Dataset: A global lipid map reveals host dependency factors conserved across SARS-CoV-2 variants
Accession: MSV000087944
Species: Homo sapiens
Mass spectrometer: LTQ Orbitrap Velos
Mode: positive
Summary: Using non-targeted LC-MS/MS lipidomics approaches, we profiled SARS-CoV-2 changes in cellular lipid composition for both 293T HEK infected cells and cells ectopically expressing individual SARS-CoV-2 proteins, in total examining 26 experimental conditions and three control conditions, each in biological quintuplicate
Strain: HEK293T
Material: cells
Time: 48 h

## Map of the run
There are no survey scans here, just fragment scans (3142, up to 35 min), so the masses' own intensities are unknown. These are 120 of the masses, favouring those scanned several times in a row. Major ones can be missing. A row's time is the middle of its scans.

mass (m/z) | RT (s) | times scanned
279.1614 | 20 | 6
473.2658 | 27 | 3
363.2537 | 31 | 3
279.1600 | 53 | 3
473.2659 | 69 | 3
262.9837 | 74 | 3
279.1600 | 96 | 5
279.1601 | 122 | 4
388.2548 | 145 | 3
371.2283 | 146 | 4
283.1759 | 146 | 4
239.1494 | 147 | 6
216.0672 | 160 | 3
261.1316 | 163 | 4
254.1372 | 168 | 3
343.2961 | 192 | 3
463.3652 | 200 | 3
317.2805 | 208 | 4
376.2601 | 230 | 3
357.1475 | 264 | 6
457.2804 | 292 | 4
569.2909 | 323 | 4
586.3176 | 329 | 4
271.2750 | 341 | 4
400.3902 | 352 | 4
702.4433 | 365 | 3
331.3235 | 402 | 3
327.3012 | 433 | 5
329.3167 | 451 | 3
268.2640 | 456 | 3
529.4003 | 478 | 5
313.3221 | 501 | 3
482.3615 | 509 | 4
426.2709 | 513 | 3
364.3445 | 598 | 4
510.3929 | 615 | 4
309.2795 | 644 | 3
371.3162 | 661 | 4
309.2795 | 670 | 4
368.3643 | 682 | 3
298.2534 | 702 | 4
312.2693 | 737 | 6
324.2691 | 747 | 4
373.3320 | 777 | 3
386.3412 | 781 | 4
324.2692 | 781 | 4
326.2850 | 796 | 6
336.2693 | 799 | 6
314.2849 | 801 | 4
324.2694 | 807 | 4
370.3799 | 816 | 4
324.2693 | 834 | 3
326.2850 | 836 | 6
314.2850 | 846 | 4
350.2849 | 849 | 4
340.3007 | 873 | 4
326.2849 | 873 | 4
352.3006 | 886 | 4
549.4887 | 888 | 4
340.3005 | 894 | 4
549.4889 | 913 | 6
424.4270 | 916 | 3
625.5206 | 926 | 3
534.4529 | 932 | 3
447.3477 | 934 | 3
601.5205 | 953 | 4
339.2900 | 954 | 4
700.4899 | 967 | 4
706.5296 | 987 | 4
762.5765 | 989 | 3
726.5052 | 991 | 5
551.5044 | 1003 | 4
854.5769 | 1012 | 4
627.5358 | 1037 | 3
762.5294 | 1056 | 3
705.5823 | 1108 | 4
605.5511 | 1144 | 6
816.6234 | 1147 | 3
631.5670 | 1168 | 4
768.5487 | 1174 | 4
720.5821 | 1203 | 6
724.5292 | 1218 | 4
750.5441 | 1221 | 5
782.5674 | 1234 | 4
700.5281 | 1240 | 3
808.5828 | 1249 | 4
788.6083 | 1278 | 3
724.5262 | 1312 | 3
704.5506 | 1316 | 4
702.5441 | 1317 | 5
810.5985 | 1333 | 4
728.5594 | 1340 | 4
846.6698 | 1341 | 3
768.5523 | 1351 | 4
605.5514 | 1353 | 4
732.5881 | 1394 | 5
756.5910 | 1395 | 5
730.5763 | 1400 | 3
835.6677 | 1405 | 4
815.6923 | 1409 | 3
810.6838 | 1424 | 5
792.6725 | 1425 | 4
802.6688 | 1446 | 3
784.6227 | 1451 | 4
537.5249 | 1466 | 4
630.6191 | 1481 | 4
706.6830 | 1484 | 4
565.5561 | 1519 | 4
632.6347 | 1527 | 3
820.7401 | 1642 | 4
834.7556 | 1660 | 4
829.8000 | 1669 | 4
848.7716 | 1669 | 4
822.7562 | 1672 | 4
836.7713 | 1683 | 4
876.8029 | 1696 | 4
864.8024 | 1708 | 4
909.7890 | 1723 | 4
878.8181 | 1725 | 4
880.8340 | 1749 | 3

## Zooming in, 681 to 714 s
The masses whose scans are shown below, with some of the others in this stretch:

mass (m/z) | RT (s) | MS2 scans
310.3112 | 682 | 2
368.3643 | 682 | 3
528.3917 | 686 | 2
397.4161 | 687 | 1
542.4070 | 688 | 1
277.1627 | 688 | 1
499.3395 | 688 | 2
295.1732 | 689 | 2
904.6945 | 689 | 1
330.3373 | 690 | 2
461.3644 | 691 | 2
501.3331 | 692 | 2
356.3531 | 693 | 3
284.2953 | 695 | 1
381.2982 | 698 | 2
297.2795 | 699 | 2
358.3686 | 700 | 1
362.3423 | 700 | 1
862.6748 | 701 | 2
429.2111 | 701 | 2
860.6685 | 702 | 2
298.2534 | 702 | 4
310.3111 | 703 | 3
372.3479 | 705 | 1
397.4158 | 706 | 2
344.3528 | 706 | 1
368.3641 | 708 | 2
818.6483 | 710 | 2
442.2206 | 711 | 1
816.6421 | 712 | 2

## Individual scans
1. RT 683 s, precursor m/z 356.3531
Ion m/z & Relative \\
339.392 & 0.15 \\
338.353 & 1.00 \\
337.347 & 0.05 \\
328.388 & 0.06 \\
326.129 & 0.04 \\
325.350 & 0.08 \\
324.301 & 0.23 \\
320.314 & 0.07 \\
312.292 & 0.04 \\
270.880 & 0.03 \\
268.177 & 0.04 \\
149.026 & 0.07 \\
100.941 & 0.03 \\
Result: Tentative composition C22H46NO2+. Much of the strong signal is not assigned to this ion.

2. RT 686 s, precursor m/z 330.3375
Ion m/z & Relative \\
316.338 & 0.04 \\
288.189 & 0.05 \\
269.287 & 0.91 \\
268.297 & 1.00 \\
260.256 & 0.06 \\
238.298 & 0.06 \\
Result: Tentative composition C20H44NO2+. Much of the strong signal is not assigned to this ion.

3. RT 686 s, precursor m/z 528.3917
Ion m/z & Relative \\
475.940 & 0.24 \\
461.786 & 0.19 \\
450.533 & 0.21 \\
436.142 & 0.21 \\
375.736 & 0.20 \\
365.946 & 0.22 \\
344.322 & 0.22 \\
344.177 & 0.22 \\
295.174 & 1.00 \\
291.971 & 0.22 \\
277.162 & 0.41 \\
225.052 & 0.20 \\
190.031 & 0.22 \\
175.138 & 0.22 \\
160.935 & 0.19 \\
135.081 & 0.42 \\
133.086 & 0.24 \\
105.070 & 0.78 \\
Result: Low-mass fragments fit 135.081 C9H11O+, 133.086 C6H13O3+, 105.070 C8H9+. Commonly read as 133.086 (polyethylene glycol unit), though other structures fit. No confident formula. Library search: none.

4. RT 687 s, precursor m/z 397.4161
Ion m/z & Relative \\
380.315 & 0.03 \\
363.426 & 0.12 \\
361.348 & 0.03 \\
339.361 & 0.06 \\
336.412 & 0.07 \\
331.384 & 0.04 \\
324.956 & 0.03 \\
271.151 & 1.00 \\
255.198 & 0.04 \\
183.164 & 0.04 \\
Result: Tentative composition C25H53N2O+. This scan alone may not settle the call. Much of the strong signal is not assigned to this ion.

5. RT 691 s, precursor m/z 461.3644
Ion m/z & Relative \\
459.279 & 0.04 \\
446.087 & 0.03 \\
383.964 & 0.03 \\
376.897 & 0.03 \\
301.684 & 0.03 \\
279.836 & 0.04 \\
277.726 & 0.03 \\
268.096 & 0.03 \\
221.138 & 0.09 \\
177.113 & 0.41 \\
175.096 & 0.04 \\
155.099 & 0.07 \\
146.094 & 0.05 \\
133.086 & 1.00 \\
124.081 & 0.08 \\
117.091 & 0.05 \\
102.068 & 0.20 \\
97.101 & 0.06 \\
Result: Low-mass fragments fit 133.086 C6H13O3+, 97.101 C7H13+. Commonly read as 133.086 (polyethylene glycol unit), though other structures fit. Tentative formulas, best first: C29H49O4+, score 0.37. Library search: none.

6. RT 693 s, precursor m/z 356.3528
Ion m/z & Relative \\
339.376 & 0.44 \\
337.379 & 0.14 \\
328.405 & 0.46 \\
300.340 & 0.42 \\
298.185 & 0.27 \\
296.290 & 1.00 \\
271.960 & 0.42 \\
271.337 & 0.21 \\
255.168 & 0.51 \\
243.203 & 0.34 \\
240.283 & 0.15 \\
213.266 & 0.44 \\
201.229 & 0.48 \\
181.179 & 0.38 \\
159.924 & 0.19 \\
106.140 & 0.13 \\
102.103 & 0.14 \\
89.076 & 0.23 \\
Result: Composition C22H46NO2+; not identified further. Much of the strong signal is not assigned to this ion.

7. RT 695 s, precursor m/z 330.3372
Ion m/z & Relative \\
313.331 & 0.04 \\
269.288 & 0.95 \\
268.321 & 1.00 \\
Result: Tentative composition C20H44NO2+. This scan alone may not settle the call.

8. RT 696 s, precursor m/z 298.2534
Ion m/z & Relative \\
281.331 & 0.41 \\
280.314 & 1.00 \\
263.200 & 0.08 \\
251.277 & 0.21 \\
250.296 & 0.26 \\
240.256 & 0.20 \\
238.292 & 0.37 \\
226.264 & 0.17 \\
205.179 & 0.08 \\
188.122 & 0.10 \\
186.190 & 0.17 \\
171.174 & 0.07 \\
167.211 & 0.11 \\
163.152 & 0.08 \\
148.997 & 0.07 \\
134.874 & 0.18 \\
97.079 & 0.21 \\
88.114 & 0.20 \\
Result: Composition C21H32N+; not identified further. This scan alone may not settle the call. Much of the strong signal is not assigned to this ion.

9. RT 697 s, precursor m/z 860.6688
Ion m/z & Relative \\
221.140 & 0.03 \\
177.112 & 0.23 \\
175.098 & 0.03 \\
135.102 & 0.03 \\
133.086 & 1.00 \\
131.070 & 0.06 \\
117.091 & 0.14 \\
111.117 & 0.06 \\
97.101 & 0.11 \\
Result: [M+NH4]+ of C44H90O14; a weak lead is CCCCCCCCCCCCCCCCCCOCCOCCOCCOCCOCCOCCOCCOCCOCCOCCOCCOCCOCCO or something close to it.
Peak formulas, by exact mass: 97.101 C7H13+; 111.117 C8H15+; 117.091 C6H13O2+; 131.070 C6H11O3+; 133.086 C6H13O3+; 177.112 C8H17O4+

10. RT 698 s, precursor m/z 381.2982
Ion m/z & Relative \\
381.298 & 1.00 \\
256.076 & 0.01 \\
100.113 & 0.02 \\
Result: Tentative composition C21H42NaO4+. This ion alone may not settle the call.

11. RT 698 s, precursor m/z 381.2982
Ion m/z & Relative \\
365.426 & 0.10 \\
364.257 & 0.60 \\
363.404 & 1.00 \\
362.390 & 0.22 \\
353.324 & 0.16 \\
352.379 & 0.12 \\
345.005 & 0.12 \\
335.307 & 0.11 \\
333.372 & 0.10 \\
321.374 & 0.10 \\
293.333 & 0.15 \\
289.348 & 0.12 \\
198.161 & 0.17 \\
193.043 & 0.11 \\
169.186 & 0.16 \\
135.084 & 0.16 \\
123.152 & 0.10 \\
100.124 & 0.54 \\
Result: Tentative composition C21H42NaO4+. This ion alone may not settle the call. Much of the strong signal is not assigned to this ion.

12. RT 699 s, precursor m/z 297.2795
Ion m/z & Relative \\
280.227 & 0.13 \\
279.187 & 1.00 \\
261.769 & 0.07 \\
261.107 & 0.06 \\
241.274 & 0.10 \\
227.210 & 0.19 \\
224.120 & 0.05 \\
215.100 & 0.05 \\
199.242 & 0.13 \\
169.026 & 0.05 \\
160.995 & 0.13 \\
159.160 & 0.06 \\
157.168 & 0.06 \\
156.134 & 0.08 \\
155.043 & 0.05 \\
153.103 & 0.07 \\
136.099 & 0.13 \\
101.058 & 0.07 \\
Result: No confident formula. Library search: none.

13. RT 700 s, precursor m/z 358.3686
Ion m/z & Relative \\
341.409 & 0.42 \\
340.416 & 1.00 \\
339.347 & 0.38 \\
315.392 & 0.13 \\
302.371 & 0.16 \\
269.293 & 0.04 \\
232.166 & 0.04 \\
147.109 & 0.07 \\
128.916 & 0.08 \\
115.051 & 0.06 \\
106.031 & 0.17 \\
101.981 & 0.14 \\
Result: Tentative composition C22H48NO2+. Much of the strong signal is not assigned to this ion.

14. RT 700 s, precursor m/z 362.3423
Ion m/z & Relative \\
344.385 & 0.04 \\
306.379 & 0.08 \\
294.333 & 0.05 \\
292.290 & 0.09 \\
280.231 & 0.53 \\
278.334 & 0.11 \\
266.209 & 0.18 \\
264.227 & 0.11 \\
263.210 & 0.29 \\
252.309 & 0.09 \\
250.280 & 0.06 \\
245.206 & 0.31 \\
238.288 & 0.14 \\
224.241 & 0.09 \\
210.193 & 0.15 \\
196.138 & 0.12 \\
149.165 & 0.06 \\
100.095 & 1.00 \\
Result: Composition C24H44NO+; not identified further. This scan alone may not settle the call. Much of the strong signal is not assigned to this ion.

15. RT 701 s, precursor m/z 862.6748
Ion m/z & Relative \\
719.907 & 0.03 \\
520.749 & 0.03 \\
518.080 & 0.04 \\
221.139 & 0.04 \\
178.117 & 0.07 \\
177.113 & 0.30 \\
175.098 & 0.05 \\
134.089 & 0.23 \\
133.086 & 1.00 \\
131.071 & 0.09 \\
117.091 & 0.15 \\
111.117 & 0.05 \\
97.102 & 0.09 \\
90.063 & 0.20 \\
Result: Likely formula C44H90O14 ([M+NH4]+, ion C44H94NO14+). What was isolated is the M+2 isotope of that ion.

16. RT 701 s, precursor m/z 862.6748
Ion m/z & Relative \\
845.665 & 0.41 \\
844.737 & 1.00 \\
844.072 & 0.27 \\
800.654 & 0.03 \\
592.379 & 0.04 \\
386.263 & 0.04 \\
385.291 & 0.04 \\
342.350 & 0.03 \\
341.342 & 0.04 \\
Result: Tentative composition C44H94NO14+. What was isolated is the M+2 isotope of that ion.

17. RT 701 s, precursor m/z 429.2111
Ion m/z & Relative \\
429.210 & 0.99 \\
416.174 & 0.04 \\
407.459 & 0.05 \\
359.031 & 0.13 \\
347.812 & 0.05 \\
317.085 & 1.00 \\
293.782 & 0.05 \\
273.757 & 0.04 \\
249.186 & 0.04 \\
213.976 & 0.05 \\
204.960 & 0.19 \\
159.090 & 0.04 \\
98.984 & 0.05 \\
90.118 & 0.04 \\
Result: Likely formula C20H38O4S2 ([M+Na]+, ion C20H38NaO4S2+).
Chance of each structure for C20H38O4S2 [M+Na]+: CCCCC(CC)COC(=O)CSSCC(=O)OCC(CC)CCCC 0.12; CC(C)CCCCCOC(=O)CSSCC(=O)OCCCCCC(C)C 0.07; dioctyl 2,3-bis(sulfanyl)butanedioate, CCCCCCCCOC(=O)C(S)C(S)C(=O)OCCCCCCCC 0.05; CC(C)CC(C)CCOC(=O)CSSCC(=O)OCCC(C)CC(C)C 0.05; CCCCC(CC)COC(=O)C(S)C(S)C(=O)OCC(CC)CCCC (in silico) 0.03; other 0.68
Peak formulas, by exact mass: 204.960 C4H6NaO4S2+; 317.085 C12H22NaO4S2+; 429.210 C20H38NaO4S2+ precursor

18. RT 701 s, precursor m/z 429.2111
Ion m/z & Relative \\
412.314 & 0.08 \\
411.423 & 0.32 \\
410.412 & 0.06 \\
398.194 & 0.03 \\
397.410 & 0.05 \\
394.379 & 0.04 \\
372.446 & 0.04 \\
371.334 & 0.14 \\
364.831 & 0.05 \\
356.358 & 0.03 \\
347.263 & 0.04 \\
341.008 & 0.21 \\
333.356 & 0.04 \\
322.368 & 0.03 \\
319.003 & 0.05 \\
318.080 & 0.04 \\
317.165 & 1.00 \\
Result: Tentative composition C20H38NaO4S2+. This scan alone may not settle the call. Much of the strong signal is not assigned to this ion.

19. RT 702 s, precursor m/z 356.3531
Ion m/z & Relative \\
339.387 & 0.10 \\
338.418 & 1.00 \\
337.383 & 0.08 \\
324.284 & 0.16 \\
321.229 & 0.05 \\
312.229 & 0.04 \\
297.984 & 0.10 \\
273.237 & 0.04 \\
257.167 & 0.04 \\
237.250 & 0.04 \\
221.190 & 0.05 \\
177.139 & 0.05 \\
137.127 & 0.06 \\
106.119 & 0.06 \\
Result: Tentative composition C22H46NO2+. Much of the strong signal is not assigned to this ion.

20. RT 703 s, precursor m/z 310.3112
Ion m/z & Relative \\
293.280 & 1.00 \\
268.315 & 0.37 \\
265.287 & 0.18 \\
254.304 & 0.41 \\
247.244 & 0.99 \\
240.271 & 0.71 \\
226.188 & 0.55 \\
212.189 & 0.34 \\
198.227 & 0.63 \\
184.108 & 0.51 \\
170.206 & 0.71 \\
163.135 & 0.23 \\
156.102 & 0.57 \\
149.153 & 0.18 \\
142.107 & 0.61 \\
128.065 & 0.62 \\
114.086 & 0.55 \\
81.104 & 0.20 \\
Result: Tentative composition C20H40NO+. This scan alone may not settle the call. Much of the strong signal is not assigned to this ion.

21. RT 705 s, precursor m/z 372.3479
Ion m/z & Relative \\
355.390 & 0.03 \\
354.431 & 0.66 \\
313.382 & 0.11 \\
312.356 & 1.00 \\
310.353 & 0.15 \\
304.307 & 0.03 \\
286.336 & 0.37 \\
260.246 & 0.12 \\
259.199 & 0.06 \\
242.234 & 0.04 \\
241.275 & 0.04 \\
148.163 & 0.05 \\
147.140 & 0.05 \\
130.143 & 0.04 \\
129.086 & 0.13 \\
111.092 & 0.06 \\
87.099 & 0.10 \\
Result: Tentative composition C22H46NO3+. Much of the strong signal is not assigned to this ion.

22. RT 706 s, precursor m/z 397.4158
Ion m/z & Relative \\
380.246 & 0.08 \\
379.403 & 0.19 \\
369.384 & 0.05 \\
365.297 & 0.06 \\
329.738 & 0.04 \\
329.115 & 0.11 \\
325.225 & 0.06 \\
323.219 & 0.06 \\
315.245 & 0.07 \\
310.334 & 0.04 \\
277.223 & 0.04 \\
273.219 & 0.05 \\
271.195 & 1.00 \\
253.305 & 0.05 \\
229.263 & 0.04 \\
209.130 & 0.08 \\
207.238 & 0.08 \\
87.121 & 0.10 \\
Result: Tentative composition C25H53N2O+. This scan alone may not settle the call. Much of the strong signal is not assigned to this ion.

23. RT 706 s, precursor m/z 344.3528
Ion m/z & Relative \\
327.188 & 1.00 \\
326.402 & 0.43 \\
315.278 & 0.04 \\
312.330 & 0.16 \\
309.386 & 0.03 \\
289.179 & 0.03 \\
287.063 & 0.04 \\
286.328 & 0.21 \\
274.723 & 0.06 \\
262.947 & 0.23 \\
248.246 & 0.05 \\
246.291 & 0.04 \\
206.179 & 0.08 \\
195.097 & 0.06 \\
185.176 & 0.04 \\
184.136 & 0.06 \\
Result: Tentative composition C21H46NO2+. Much of the strong signal is not assigned to this ion.

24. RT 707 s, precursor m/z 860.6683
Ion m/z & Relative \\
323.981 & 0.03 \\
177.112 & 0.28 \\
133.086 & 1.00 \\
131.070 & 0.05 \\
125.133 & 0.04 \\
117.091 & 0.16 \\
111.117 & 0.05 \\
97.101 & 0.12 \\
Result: [M+NH4]+ of C44H90O14; a weak lead is CCCCCCCCCCCCCCCCCCOCCOCCOCCOCCOCCOCCOCCOCCOCCOCCOCCOCCOCCO or something close to it.
Peak formulas, by exact mass: 97.101 C7H13+; 111.117 C8H15+; 117.091 C6H13O2+; 125.133 C9H17+; 131.070 C6H11O3+; 133.086 C6H13O3+; 177.112 C8H17O4+

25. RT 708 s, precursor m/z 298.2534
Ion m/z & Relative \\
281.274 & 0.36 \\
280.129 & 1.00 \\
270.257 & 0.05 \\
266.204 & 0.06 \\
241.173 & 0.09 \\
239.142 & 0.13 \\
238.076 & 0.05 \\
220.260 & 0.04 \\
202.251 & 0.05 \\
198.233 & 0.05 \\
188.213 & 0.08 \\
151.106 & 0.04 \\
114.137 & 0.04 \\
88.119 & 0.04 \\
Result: Tentative composition C21H32N+. This scan alone may not settle the call. Much of the strong signal is not assigned to this ion.

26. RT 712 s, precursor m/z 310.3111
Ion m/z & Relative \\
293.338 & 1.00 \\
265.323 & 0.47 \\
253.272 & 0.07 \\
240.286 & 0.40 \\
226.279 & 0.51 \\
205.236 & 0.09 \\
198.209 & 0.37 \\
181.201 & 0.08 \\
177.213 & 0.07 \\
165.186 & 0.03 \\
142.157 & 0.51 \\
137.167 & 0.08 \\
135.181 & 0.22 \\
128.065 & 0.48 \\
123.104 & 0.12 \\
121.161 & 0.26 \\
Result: Tentative composition C20H40NO+. This scan alone may not settle the call. Much of the strong signal is not assigned to this ion.

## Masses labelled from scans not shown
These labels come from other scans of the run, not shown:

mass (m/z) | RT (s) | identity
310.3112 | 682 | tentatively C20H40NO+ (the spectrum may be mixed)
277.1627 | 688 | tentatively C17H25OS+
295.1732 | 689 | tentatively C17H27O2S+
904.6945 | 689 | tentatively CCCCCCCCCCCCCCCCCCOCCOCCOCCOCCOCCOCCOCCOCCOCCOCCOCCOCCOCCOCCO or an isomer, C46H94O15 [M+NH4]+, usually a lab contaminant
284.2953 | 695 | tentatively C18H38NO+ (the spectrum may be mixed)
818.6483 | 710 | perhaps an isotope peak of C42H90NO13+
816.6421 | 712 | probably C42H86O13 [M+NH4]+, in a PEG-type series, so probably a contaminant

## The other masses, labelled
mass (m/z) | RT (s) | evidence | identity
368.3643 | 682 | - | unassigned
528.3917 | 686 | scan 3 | unassigned
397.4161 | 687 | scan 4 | tentatively C25H53N2O+ (the spectrum may be mixed)
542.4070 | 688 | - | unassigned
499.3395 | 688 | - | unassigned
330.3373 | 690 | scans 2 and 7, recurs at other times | tentatively C20H44NO2+ (the spectrum may be mixed) (perhaps background, or a peak's tail)
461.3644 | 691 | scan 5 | unassigned
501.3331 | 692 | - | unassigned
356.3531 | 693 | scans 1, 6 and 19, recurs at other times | tentatively C22H46NO2+ (the spectrum may be mixed) (perhaps background, or a peak's tail)
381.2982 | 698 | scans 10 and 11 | tentatively C21H42NaO4+
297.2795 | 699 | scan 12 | unassigned
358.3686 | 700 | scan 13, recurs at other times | tentatively C22H48NO2+ (the spectrum may be mixed) (perhaps background, or a peak's tail)
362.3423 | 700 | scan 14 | probably C24H44NO+ (the spectrum may be mixed)
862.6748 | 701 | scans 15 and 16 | perhaps an isotope peak of C44H94NO14+
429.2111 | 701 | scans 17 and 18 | probably C20H38O4S2 [M+Na]+
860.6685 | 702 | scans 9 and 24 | tentatively CCCCCCCCCCCCCCCCCCOCCOCCOCCOCCOCCOCCOCCOCCOCCOCCOCCOCCOCCO or an isomer, C44H90O14 [M+NH4]+, usually a lab contaminant
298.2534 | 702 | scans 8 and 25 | probably C21H32N+ (the spectrum may be mixed)
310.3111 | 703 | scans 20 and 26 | tentatively C20H40NO+ (the spectrum may be mixed)
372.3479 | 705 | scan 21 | tentatively C22H46NO3+ (the spectrum may be mixed)
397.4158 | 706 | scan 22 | tentatively C25H53N2O+ (the spectrum may be mixed)
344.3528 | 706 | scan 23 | tentatively C21H46NO2+ (the spectrum may be mixed)
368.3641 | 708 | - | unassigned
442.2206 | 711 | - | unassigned